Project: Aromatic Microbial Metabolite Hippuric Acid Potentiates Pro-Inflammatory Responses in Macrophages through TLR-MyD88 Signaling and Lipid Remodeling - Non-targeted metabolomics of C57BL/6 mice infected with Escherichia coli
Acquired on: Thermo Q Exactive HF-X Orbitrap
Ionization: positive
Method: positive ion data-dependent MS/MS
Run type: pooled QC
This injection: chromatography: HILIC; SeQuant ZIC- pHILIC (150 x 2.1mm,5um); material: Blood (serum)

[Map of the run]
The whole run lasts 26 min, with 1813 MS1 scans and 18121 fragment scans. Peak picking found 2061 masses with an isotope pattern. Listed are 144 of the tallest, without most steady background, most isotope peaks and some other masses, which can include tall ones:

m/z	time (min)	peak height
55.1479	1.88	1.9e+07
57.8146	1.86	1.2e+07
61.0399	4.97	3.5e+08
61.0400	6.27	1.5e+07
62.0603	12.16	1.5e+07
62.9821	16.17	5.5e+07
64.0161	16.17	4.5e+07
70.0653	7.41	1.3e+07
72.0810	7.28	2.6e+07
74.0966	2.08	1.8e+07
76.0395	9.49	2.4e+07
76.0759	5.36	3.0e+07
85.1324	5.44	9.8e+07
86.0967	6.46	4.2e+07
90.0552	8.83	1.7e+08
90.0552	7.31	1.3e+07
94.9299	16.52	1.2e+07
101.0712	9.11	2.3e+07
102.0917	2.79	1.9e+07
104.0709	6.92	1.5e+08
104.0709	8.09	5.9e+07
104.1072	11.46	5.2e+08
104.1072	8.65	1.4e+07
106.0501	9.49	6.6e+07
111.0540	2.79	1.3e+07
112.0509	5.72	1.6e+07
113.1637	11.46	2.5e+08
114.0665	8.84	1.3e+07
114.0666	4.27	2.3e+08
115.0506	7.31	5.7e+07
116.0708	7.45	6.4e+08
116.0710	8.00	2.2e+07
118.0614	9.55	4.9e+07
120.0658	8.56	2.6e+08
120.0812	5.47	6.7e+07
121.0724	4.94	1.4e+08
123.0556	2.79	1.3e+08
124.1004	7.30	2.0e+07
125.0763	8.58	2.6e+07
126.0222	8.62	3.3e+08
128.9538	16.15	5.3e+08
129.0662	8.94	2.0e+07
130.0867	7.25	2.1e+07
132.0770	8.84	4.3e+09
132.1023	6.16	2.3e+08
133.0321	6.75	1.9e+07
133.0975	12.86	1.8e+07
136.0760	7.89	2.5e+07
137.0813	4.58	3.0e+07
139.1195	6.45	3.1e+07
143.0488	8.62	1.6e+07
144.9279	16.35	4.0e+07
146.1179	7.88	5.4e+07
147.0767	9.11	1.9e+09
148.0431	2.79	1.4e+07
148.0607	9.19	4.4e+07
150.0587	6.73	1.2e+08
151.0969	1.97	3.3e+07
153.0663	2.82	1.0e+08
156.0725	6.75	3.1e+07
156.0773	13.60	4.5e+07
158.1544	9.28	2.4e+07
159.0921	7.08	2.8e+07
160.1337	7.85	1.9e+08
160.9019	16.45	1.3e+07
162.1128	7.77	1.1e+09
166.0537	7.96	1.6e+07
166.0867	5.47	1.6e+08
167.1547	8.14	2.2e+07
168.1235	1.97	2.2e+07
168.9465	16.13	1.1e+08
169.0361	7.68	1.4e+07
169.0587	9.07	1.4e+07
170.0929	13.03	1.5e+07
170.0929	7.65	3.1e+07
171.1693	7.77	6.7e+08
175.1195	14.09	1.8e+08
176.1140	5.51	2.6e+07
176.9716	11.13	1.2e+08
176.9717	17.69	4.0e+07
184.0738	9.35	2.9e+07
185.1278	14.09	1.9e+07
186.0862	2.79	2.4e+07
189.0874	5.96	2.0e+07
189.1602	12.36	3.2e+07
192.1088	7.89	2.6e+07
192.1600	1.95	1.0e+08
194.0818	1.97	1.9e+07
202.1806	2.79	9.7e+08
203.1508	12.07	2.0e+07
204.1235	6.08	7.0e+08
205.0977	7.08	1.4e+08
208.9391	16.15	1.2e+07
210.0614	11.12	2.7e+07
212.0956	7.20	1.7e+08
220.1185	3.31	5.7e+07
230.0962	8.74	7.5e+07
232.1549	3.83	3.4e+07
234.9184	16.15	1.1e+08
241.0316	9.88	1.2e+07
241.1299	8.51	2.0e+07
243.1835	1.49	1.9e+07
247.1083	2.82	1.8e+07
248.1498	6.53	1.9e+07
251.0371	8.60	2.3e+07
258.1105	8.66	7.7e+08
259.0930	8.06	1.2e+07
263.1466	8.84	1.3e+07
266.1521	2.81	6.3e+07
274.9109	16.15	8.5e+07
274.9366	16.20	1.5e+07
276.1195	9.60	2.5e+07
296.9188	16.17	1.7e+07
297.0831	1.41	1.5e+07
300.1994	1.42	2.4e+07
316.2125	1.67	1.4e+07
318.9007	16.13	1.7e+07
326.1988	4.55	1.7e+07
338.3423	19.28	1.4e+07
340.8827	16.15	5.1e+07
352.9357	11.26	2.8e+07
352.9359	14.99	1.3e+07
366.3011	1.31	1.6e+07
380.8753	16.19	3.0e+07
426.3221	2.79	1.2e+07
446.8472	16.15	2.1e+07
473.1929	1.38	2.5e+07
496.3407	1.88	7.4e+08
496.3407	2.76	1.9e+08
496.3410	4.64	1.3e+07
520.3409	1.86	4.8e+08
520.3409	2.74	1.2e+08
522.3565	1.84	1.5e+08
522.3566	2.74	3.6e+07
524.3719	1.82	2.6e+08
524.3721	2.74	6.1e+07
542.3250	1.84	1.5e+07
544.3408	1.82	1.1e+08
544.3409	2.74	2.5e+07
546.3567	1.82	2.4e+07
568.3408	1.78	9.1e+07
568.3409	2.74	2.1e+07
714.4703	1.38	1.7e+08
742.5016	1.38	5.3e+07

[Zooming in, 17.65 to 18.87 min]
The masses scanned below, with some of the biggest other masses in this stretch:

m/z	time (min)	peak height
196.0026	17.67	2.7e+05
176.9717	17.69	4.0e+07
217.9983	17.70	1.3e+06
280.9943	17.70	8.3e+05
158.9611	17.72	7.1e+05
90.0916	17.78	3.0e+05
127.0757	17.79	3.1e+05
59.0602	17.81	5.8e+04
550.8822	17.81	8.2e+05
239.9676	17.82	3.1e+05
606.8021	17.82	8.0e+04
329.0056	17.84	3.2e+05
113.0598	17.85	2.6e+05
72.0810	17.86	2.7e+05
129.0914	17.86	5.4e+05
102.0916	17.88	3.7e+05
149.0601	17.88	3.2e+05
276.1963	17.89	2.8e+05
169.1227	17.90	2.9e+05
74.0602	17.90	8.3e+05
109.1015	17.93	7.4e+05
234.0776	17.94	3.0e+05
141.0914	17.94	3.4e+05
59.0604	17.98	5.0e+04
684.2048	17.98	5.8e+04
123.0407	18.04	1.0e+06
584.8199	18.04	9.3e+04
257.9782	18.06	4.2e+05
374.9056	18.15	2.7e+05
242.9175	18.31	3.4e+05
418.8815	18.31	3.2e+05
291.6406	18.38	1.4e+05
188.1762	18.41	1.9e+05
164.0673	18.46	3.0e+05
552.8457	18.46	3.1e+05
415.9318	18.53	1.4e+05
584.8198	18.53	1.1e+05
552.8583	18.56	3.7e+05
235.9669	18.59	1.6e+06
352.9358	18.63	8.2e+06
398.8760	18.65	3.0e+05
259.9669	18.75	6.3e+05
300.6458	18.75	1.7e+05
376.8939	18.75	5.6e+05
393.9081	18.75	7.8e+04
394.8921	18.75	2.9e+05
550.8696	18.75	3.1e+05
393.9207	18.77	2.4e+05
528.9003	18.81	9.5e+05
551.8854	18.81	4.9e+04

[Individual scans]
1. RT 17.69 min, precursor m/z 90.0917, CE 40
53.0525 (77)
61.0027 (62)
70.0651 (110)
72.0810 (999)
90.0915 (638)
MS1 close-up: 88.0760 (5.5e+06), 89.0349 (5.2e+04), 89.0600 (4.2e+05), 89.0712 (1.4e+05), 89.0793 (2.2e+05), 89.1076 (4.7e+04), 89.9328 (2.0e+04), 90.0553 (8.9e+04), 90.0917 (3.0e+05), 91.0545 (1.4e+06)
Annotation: Ion formula C4H12NO+; adduct and structure open. May be an in-source fragment. Estimated probability 1.00.
Peaks: 72.0810 = C4H10N+ | 90.0915 = C4H12NO+ (precursor)

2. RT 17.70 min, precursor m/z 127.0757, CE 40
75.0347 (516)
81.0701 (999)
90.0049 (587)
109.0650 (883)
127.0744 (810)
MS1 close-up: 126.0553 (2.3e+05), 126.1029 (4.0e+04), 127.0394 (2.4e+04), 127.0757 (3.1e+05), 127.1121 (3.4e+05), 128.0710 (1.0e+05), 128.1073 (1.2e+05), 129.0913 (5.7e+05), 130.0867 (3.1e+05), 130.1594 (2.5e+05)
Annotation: Ion formula C7H11O2+; adduct and structure open. Estimated probability 1.00.
Peaks: 81.0701 = C6H9+ | 109.0650 = C7H9O+ | 127.0744 = C7H11O2+ (precursor)

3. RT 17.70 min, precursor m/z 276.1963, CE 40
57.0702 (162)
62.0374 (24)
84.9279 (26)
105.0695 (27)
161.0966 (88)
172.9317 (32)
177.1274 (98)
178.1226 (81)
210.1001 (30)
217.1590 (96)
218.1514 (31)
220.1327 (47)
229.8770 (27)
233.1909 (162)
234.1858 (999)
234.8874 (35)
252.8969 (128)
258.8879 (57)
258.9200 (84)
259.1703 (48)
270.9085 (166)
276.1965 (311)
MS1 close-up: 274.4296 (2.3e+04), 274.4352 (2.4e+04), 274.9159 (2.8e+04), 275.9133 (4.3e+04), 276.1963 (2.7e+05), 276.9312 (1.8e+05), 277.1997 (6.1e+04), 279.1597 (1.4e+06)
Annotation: Ion formula C17H26NO2+; adduct and structure open. Estimated probability 0.93.
Peaks: 57.0702 = C4H9+ | 161.0966 = C11H13O+ | 177.1274 = C12H17O+ | 178.1226 = C11H16NO+ | 217.1590 = C15H21O+ | 233.1909 = C16H25O+ | 234.1858 = C15H24NO+ | 259.1703 = C17H23O2+ | 276.1965 = C17H26NO2+ (precursor)
Chance of each structure for C17H25NO2 [M+H]+: CC(C)(C)c1cc(C2CC(=O)N2)cc(C(C)(C)C)c1O (in silico): 0.10 | 3-(3,5-ditert-butyl-2-hydroxyphenyl)prop-2-enamide, CC(C)(C)c1cc(C=CC(N)=O)c(O)c(C(C)(C)C)c1: 0.03 | not listed: 0.87

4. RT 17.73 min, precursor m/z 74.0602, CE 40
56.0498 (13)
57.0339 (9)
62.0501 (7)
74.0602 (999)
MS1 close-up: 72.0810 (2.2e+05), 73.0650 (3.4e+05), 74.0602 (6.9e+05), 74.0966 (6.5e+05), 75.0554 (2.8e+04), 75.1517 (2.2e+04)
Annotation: Ion formula C3H8NO+; adduct and structure open. Estimated probability 1.00.
Peaks: 56.0498 = C3H6N+ | 57.0339 = C3H5O+ | 74.0602 = C3H8NO+ (precursor)
Chance of each structure for C3H7NO [M+H]+: Propanamide, CCC(N)=O: 0.08 | 2-aminoprop-2-en-1-ol, C=C(N)CO: 0.08 | N-Methylacetamide, CNC(C)=O: 0.08 | Aminoacetone, CC(=O)CN: 0.08 | 3-aminoprop-2-en-1-ol, NC=CCO: 0.06 | not listed: 0.62

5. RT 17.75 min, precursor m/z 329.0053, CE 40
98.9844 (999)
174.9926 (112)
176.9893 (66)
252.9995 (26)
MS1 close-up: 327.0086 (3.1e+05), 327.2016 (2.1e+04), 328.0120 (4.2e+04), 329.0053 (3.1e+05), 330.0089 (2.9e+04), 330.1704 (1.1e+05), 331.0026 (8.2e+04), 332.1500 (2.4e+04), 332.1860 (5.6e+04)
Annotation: Ion C10H14KN2O4S2+, likely [M+K]+ of C10H14N2O4S2; structure open. Estimated probability 1.00.
Peaks: 98.9844 = C2H4KO2+ | 176.9893 = C6H6KN2S+

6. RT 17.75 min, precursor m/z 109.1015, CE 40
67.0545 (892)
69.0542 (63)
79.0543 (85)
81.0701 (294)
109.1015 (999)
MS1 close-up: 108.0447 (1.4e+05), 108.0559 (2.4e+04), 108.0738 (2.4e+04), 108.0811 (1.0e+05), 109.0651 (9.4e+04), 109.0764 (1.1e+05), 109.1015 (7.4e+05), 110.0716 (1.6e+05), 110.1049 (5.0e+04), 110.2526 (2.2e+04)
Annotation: Ion formula C8H13+; adduct and structure open. Estimated probability 1.00.
Peaks: 67.0545 = C5H7+ | 79.0543 = C6H7+ | 81.0701 = C6H9+ | 109.1015 = C8H13+ (precursor)

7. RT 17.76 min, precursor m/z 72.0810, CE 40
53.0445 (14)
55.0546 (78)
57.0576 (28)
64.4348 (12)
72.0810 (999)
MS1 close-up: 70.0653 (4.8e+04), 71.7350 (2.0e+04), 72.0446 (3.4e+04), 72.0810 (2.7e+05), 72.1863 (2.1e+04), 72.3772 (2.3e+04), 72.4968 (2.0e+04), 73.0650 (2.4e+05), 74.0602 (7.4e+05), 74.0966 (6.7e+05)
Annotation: Ion formula C4H10N+; adduct and structure open. May be an in-source fragment. Estimated probability 1.00.
Peaks: 55.0546 = C4H7+ | 72.0810 = C4H10N+ (precursor)

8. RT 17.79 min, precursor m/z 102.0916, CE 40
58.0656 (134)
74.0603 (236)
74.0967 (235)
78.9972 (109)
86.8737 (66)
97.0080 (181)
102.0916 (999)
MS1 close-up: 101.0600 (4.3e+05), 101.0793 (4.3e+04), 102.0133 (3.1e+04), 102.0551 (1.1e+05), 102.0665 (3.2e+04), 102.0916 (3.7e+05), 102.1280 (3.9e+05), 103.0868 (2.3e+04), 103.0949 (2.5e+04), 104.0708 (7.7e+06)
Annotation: Ion formula C5H12NO+; adduct and structure open. May be an in-source fragment. Estimated probability 1.00.
Peaks: 58.0656 = C3H8N+ | 74.0603 = C3H8NO+ | 74.0967 = C4H12N+ | 102.0916 = C5H12NO+ (precursor)

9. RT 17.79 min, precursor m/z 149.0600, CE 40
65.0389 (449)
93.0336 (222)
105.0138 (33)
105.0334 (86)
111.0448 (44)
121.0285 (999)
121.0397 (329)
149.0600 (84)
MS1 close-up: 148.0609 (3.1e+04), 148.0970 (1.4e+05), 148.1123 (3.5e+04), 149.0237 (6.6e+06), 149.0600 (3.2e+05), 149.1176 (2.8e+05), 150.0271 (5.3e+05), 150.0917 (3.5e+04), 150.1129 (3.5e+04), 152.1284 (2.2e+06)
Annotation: Ion formula C9H9O2+; adduct and structure open. Estimated probability 1.00.
Peaks: 65.0389 = C5H5+ | 93.0336 = C6H5O+ | 105.0334 = C7H5O+ | 111.0448 = C6H7O2+ | 121.0285 = C7H5O2+ | 149.0600 = C9H9O2+ (precursor)
Chance of each structure for C9H10O3 [M+H-H2O]+: Ethyl salicylate, CCOC(=O)c1ccccc1O: 0.23 | 2-Ethoxybenzoic acid, CCOc1ccccc1C(=O)O: 0.03 | not listed: 0.74

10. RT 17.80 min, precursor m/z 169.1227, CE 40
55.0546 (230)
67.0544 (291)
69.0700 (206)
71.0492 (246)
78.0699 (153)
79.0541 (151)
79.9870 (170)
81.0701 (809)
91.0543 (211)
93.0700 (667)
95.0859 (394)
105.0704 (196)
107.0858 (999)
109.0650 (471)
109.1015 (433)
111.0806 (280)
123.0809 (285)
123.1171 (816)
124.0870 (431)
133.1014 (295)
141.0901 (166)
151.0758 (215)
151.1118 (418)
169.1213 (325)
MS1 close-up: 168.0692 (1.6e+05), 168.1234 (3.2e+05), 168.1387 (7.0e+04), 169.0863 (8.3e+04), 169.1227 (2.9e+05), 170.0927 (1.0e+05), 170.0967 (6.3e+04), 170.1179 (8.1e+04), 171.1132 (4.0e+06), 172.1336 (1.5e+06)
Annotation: Ion formula C10H17O2+; adduct and structure open. Estimated probability 1.00.
Peaks: 55.0546 = C4H7+ | 67.0544 = C5H7+ | 69.0700 = C5H9+ | 71.0492 = C4H7O+ | 79.0541 = C6H7+ | 81.0701 = C6H9+ | 91.0543 = C7H7+ | 93.0700 = C7H9+ | 95.0859 = C7H11+ | 105.0704 = C8H9+ | 107.0858 = C8H11+ | 109.0650 = C7H9O+ | 109.1015 = C8H13+ | 111.0806 = C7H11O+ | 123.0809 = C8H11O+ | 123.1171 = C9H15+ | 133.1014 = C10H13+ | 151.1118 = C10H15O+ | 169.1213 = C10H17O2+ (precursor)

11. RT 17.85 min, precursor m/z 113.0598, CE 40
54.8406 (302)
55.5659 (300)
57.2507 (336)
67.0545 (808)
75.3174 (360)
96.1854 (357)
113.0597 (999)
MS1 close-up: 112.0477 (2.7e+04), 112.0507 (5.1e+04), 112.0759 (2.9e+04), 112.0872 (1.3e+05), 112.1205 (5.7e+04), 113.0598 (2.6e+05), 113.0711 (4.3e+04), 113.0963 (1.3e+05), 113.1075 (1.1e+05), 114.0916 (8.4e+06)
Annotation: Ion formula C6H9O2+; adduct and structure open. This scan alone may not settle the call. The spectrum may be mixed.

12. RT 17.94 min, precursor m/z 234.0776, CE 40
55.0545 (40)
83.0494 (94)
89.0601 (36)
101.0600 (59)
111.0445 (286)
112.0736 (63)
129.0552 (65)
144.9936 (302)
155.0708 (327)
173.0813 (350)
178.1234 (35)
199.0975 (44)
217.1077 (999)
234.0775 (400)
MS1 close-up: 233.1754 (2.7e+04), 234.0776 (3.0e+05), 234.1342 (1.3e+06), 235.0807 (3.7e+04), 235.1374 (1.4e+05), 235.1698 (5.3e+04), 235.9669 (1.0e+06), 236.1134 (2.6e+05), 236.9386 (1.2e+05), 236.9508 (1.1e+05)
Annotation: Best ion formula, uncertain: C7H17NNaO4S+. The spectrum may be mixed.

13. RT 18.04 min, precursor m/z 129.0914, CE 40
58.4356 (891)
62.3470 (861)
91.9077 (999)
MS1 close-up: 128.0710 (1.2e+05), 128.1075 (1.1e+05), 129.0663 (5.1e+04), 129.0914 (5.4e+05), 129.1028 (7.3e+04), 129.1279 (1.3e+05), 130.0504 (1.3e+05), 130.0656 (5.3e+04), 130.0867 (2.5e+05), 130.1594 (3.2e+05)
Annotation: Ion formula C7H13O2+; adduct and structure open. This scan alone may not settle the call. Much of the strong signal is not assigned to this ion.

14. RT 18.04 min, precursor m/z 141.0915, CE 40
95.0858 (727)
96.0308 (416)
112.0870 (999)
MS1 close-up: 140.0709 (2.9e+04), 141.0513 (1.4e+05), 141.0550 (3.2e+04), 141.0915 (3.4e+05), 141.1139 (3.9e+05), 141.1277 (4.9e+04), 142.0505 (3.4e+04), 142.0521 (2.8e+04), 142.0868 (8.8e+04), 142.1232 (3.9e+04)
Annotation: Best ion formula, uncertain: C8H13O2+. The spectrum may be mixed.

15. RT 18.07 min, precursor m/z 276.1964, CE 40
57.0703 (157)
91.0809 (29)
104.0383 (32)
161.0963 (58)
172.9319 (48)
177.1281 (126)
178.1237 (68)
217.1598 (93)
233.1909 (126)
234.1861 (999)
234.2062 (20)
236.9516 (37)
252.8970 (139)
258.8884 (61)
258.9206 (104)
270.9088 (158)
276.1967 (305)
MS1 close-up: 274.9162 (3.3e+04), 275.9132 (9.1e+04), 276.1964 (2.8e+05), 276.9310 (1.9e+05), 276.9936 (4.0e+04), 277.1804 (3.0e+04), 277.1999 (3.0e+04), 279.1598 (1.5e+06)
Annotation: Ion formula C17H26NO2+; adduct and structure open. Estimated probability 0.93.
Peaks: 57.0703 = C4H9+ | 161.0963 = C11H13O+ | 177.1281 = C12H17O+ | 178.1237 = C11H16NO+ | 217.1598 = C15H21O+ | 233.1909 = C16H25O+ | 234.1861 = C15H24NO+ | 276.1967 = C17H26NO2+ (precursor)
Chance of each structure for C17H25NO2 [M+H]+: CC(C)(C)c1cc(C2CC(=O)N2)cc(C(C)(C)C)c1O (in silico): 0.10 | 3-(3,5-ditert-butyl-2-hydroxyphenyl)prop-2-enamide, CC(C)(C)c1cc(C=CC(N)=O)c(O)c(C(C)(C)C)c1: 0.03 | not listed: 0.87

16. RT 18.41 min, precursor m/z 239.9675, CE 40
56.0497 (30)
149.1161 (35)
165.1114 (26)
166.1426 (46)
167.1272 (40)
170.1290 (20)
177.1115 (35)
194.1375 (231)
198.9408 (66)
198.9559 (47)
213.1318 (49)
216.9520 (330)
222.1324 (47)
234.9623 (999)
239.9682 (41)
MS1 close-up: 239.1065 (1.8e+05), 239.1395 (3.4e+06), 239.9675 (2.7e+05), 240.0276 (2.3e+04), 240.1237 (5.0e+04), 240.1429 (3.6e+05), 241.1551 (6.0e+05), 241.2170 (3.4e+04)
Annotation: Likely inorganic or metal-containing ion. Estimated probability 0.80. The spectrum may be mixed.

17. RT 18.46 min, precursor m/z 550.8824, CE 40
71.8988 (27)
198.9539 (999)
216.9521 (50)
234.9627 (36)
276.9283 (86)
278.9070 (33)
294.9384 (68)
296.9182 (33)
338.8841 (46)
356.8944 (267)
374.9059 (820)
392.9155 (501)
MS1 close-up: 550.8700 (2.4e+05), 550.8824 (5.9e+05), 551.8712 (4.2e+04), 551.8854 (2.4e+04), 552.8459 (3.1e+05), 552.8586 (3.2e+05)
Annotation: Likely inorganic or metal-containing ion. Estimated probability 0.80.

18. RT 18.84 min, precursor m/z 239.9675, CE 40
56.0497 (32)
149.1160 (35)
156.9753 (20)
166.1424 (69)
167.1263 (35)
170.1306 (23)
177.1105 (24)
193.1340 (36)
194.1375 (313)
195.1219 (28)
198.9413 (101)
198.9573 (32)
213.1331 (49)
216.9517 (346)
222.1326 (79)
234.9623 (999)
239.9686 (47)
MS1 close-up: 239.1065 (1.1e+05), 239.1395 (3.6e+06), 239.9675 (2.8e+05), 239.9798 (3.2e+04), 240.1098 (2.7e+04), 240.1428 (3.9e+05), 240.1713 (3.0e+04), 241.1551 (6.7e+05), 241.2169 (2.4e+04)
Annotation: Likely inorganic or metal-containing ion. Estimated probability 0.80. The spectrum may be mixed.

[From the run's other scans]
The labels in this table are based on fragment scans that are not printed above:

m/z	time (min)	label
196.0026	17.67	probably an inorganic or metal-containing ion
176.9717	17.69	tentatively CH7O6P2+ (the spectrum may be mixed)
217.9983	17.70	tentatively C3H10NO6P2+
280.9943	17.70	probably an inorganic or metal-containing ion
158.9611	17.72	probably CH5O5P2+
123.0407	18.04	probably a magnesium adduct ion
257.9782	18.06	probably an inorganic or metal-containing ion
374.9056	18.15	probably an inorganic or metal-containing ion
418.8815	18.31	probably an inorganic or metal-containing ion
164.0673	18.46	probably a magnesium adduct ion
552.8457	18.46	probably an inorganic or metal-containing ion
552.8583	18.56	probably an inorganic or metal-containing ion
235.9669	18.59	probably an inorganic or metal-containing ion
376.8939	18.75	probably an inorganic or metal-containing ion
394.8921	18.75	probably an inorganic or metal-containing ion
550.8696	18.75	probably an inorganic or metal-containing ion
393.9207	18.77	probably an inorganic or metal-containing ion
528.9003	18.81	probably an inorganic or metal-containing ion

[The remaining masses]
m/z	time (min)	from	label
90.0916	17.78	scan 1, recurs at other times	C4H12NO+ (perhaps background, or a peak's tail)
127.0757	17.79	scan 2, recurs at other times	C7H11O2+ (perhaps background, or a peak's tail)
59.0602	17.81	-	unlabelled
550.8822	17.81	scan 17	probably an inorganic or metal-containing ion
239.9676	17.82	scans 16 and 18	probably an inorganic or metal-containing ion
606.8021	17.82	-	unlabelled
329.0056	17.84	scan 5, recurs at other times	probably C10H14N2O4S2 [M+K]+ (perhaps background, or a peak's tail)
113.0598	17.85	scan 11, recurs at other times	probably C6H9O2+ (the spectrum may be mixed) (perhaps background, or a peak's tail)
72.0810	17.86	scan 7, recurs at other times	C4H10N+ (perhaps background, or a peak's tail)
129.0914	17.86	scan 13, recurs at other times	probably C7H13O2+ (the spectrum may be mixed) (perhaps background, or a peak's tail)
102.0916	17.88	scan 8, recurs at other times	C5H12NO+ (perhaps background, or a peak's tail)
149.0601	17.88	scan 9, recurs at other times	C9H9O2+ (perhaps background, or a peak's tail)
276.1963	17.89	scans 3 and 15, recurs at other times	C17H26NO2+ (perhaps background, or a peak's tail)
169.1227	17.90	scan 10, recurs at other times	C10H17O2+ (perhaps background, or a peak's tail)
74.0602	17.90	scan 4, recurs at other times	C3H8NO+ (perhaps background, or a peak's tail)
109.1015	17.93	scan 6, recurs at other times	C8H13+ (perhaps background, or a peak's tail)
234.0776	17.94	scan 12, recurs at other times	tentatively C7H17NNaO4S+ (the spectrum may be mixed) (perhaps background, or a peak's tail)
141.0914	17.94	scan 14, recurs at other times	tentatively C8H13O2+ (the spectrum may be mixed) (perhaps background, or a peak's tail)
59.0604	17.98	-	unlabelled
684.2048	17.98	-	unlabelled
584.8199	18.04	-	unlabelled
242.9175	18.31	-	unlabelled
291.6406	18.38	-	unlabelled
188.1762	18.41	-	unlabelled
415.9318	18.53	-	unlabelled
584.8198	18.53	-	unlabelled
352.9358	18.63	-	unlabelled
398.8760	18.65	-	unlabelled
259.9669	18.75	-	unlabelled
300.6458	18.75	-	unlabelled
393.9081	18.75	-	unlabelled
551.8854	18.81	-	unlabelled